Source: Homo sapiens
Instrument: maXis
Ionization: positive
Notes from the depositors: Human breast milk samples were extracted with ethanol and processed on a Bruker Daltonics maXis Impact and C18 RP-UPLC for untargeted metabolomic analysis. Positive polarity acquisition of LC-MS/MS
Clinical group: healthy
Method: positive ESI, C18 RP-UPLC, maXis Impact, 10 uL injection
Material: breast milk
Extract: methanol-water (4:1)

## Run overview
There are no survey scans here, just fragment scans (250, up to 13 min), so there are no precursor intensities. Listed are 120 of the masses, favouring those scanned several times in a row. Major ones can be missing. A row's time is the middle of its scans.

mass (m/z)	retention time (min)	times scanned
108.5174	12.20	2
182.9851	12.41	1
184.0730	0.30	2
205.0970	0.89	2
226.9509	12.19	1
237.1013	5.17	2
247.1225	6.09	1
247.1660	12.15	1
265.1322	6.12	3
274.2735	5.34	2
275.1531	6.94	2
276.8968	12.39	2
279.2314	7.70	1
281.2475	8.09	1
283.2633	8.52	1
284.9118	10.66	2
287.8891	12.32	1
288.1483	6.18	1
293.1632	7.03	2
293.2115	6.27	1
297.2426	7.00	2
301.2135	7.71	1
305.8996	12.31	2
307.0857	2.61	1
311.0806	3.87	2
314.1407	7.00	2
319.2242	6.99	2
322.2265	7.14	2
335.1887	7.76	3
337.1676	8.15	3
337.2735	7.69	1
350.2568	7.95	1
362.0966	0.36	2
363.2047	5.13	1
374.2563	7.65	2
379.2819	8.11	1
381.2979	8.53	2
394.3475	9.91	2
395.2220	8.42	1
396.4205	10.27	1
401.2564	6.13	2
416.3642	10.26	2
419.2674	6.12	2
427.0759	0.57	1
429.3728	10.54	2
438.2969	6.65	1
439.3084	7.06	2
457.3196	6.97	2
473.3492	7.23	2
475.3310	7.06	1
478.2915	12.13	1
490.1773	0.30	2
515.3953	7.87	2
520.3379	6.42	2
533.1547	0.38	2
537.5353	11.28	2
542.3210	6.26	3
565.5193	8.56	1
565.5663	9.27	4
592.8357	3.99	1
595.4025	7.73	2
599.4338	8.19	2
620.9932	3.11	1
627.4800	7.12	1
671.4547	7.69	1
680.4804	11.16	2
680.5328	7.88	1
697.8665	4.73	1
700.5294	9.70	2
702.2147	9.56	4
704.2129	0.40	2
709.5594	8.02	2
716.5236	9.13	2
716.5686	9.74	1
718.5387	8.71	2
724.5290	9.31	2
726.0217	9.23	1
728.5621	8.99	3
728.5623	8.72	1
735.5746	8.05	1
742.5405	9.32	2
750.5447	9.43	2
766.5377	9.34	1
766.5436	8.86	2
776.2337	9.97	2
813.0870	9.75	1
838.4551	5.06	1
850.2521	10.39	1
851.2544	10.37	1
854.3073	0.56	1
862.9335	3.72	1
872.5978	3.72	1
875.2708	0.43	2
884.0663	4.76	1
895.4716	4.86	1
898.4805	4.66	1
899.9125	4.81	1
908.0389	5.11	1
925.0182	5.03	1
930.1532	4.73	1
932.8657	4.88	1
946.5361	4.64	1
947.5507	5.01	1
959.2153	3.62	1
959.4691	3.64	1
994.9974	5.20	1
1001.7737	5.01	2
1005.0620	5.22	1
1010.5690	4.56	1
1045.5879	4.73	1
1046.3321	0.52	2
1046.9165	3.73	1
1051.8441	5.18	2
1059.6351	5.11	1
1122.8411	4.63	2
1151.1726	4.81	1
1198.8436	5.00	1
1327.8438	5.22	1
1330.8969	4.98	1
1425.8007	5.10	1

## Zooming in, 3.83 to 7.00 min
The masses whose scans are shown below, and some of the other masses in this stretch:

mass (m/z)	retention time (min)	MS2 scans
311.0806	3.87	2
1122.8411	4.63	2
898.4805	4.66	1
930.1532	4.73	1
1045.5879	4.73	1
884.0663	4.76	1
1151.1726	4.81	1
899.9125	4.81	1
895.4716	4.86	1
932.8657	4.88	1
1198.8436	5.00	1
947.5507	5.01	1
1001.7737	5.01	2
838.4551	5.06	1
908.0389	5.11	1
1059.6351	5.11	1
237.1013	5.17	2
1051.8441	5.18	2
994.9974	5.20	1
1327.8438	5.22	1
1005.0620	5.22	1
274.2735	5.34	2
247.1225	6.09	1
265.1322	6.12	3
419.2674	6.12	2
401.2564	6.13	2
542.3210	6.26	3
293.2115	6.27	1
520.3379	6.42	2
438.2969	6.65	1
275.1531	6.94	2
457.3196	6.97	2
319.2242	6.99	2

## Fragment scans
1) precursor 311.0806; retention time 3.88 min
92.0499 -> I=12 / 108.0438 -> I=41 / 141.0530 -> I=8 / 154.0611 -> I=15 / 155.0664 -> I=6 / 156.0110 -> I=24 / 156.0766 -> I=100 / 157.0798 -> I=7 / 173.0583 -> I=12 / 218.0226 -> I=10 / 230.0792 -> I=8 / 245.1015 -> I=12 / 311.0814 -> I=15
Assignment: [M+H]+ of C12H14N4O4S, probably Sulfadimethoxine, COc1cc(NS(=O)(=O)c2ccc(N)cc2)nc(OC)n1. Confidence 0.78. Class: Benzene and substituted derivatives.
Assigned peaks: 311.0814 precursor | 218.0226 C6H8N3O4S+ (piece *S(=O)(=O)Nc1cc(OC)nc(OC)n1) | 173.0583 C9H7N3O+• | 156.0766 C6H10N3O2+ (piece *Nc1cc(OC)nc(OC)n1) | 156.0110 C6H6NO2S+ (piece *S(=O)(=O)c1ccc(N)cc1) | 154.0611 C6H8N3O2+ (piece *Nc1cc(OC)nc(OC)n1) | 108.0438 C6H6NO+ | 92.0499 C6H6N+ (piece *c1ccc(N)cc1)
Possible structures for C12H14N4O4S [M+H]+ (probability): 0.78 Sulfadimethoxine, COc1cc(NS(=O)(=O)c2ccc(N)cc2)nc(OC)n1 | 0.09 sulphamoprine, COc1cc(OC)nc(NS(=O)(=O)c2ccc(N)cc2)n1 | 0.05 Sulfadoxine, COc1ncnc(NS(=O)(=O)c2ccc(N)cc2)c1OC | 0.08 something else

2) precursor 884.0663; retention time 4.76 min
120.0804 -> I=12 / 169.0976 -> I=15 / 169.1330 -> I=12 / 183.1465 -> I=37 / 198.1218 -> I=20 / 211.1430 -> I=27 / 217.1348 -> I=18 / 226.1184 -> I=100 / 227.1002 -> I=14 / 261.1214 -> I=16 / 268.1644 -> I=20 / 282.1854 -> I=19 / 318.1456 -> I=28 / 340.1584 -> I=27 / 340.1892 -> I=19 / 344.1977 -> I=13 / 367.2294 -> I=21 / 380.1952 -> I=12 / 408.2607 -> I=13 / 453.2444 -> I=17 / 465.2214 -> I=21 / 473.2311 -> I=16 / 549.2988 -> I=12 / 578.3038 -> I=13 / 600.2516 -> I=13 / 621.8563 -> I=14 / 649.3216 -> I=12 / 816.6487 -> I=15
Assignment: By mass alone: 120.0804 C8H10N+. No confident formula. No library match.

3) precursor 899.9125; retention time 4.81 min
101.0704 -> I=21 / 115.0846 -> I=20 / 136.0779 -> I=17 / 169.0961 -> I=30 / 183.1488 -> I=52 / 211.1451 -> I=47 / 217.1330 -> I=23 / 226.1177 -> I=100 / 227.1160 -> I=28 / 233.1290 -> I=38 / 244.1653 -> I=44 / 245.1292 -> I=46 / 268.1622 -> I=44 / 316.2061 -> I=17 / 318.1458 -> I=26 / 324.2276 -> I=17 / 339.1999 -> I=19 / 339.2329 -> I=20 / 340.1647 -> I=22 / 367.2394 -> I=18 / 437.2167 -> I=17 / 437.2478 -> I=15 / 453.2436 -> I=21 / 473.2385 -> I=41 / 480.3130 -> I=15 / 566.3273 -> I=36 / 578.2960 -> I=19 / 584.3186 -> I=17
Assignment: By mass alone: 101.0704 C4H9N2O+. No confident formula. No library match.

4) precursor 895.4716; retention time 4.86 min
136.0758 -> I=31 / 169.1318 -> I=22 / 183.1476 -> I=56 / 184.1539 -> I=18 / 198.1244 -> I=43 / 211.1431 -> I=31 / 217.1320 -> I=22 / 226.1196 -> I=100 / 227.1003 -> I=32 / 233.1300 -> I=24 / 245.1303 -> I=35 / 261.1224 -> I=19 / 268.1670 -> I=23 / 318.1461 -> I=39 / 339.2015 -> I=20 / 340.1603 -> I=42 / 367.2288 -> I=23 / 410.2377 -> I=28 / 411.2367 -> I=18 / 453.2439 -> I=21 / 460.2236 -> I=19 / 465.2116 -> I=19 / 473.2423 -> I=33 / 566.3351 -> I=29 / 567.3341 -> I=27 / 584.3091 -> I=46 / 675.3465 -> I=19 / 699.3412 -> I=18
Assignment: By mass alone: 136.0758 C8H10NO+. No confident formula. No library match.

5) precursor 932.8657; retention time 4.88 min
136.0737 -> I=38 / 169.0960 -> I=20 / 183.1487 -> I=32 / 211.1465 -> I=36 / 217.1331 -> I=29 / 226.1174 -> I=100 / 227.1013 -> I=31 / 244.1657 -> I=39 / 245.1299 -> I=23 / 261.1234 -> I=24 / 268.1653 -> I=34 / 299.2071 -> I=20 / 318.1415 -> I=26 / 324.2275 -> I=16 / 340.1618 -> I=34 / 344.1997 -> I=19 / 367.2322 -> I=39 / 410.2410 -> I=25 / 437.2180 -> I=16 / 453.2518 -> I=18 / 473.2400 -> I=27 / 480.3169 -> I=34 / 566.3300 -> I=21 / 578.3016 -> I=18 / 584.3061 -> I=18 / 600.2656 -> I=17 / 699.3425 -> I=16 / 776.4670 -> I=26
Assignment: Best ion formula, uncertain: C59H114NO6+. This scan alone may not settle the call. Much of the strong signal is not assigned to this ion.

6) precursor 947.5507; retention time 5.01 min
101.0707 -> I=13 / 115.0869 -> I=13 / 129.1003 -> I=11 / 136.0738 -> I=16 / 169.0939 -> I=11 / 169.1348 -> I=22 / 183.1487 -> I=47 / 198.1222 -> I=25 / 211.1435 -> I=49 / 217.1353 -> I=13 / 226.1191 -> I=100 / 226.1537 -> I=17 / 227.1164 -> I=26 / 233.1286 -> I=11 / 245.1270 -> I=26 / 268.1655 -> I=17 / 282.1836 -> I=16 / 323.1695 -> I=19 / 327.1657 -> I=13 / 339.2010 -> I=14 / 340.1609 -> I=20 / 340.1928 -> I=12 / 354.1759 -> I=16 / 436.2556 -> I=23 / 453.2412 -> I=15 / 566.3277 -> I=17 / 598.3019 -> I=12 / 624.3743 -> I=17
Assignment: By mass alone: 115.0869 C5H11N2O+, 101.0707 C4H9N2O+. No confident formula. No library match.

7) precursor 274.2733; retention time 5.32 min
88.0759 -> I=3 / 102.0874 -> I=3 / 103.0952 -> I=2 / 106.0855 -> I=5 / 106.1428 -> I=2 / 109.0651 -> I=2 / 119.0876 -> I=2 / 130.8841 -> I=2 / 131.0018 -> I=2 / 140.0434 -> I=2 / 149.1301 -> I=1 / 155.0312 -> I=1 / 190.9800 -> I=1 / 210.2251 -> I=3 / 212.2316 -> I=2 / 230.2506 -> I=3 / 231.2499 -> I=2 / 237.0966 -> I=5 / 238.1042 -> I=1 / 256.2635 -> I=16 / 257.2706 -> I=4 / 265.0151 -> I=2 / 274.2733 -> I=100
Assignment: Ion formula C16H36NO2+; adduct and structure open. Confidence 0.92.
Assigned peaks: 274.2733 precursor | 256.2635 C16H34NO+ loss of H2O | 106.0855 C4H12NO2+ | 88.0759 C4H10NO+

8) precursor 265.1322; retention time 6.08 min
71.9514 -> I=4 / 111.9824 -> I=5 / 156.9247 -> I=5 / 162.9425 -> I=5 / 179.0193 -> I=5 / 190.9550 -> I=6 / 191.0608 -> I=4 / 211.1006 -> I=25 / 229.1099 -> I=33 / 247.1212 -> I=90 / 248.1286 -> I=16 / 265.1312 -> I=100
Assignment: Neutral losses: H2O to 247.1212, 3 H2O to 211.1006. No confident formula. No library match.

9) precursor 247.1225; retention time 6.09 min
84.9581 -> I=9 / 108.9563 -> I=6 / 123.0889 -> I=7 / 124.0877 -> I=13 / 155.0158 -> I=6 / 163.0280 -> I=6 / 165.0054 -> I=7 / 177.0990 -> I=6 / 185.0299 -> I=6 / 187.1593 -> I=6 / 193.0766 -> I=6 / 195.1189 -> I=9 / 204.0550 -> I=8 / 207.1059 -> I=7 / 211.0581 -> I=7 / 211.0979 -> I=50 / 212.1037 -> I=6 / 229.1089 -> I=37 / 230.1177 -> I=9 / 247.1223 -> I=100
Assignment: Best ion formula, uncertain: C17H15N2+. Another ion of the same compound would help confirm this.

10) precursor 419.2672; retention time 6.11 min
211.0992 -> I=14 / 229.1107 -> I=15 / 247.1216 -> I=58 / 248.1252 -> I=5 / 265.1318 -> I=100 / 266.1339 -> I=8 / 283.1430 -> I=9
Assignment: Tentative formulas, best first: C20H40N2O5P+, score 0.09. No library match.

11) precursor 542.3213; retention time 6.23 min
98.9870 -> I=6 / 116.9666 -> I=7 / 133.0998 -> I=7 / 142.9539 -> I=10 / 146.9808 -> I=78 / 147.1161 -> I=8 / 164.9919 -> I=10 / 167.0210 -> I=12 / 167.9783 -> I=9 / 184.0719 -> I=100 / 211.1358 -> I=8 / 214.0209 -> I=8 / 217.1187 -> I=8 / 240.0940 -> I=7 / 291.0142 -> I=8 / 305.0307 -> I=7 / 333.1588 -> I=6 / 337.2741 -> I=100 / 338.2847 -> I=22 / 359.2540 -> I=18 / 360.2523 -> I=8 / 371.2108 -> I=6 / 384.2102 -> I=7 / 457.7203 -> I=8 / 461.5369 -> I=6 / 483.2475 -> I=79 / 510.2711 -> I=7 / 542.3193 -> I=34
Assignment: Best ion formula, uncertain: C26H50NNaO7P+. Confidence 0.84.
Assigned peaks: 542.3193 precursor | 483.2475 C23H41NaO7P+ loss of C3H9N | 360.2523 C20H35NNaO3+ | 359.2540 C21H36NaO3+ | 338.2847 C24H36N+ | 337.2741 C21H37O3+ | 217.1187 C12H18NaO2+ | 167.0210 C7H5NO4+• | 164.9919 C2H7NaO5P+ | 147.1161 C11H15+ | 146.9808 C2H5NaO4P+

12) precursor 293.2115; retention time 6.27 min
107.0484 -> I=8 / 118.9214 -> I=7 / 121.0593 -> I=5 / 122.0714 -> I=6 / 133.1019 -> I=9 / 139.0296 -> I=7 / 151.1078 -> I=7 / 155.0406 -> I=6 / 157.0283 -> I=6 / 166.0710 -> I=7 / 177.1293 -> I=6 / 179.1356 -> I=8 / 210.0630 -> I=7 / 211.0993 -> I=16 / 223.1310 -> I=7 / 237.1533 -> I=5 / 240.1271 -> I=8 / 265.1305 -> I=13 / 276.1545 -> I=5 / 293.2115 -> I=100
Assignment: Best ion formula, uncertain: C18H29O3+. This scan alone may not settle the call.

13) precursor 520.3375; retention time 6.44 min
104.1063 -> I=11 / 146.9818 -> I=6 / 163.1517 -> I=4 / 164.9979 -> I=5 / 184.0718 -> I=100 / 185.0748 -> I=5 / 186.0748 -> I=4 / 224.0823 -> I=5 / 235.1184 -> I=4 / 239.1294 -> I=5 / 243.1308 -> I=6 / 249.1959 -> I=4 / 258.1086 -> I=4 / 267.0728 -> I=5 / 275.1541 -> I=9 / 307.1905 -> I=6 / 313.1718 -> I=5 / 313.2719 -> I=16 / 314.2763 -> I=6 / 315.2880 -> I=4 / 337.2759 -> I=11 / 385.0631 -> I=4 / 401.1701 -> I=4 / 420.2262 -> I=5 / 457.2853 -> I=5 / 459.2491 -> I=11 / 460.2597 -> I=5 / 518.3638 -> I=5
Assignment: Best ion formula, uncertain: C26H51NO7P+.

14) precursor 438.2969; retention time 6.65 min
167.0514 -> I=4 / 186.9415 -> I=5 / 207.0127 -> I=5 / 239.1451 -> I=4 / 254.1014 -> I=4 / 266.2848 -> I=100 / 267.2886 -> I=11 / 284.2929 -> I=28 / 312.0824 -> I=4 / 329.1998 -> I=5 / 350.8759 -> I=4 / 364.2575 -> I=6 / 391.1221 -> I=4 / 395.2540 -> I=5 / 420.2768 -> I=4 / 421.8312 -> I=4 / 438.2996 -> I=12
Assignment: Likely the lipid LPE O-16:1 (C21H44NO6P, [M+H]+). Confidence 0.76.
Assigned peaks: 438.2996 precursor | 395.2540 C19H40O6P+ loss of C2H5N | 266.2848 C18H36N+

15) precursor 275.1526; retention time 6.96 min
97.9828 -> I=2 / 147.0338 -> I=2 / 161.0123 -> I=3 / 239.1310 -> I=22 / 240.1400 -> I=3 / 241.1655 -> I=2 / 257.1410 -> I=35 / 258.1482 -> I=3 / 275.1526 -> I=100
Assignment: Neutral losses: H2O to 257.1410, 2 H2O to 239.1310. No confident formula. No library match.

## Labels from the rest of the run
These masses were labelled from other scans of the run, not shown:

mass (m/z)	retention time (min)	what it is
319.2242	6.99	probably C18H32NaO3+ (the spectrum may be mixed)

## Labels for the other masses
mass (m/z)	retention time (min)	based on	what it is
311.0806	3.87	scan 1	likely Sulfadimethoxine, C12H14N4O4S [M+H]+, often an added standard
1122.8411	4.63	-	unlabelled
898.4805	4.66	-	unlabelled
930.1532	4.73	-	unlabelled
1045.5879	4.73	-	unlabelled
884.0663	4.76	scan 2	unlabelled
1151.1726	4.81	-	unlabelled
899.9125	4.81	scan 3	unlabelled
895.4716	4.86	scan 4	unlabelled
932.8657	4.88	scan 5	tentatively C59H114NO6+ (the spectrum may be mixed)
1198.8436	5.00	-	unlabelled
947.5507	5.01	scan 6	unlabelled
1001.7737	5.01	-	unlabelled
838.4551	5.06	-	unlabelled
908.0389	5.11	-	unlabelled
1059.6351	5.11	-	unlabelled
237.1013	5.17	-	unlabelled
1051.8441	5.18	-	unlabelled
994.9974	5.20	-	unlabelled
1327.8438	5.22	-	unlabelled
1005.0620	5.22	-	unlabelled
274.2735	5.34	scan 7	C16H36NO2+
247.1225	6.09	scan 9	tentatively C17H15N2+
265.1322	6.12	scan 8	unlabelled
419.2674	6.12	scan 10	unlabelled
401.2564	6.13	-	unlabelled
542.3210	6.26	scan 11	tentatively C26H50NNaO7P+
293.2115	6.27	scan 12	tentatively C18H29O3+
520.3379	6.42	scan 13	tentatively C26H51NO7P+
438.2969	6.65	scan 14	likely LPE O-16:1, C21H44NO6P [M+H]+
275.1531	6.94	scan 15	unlabelled
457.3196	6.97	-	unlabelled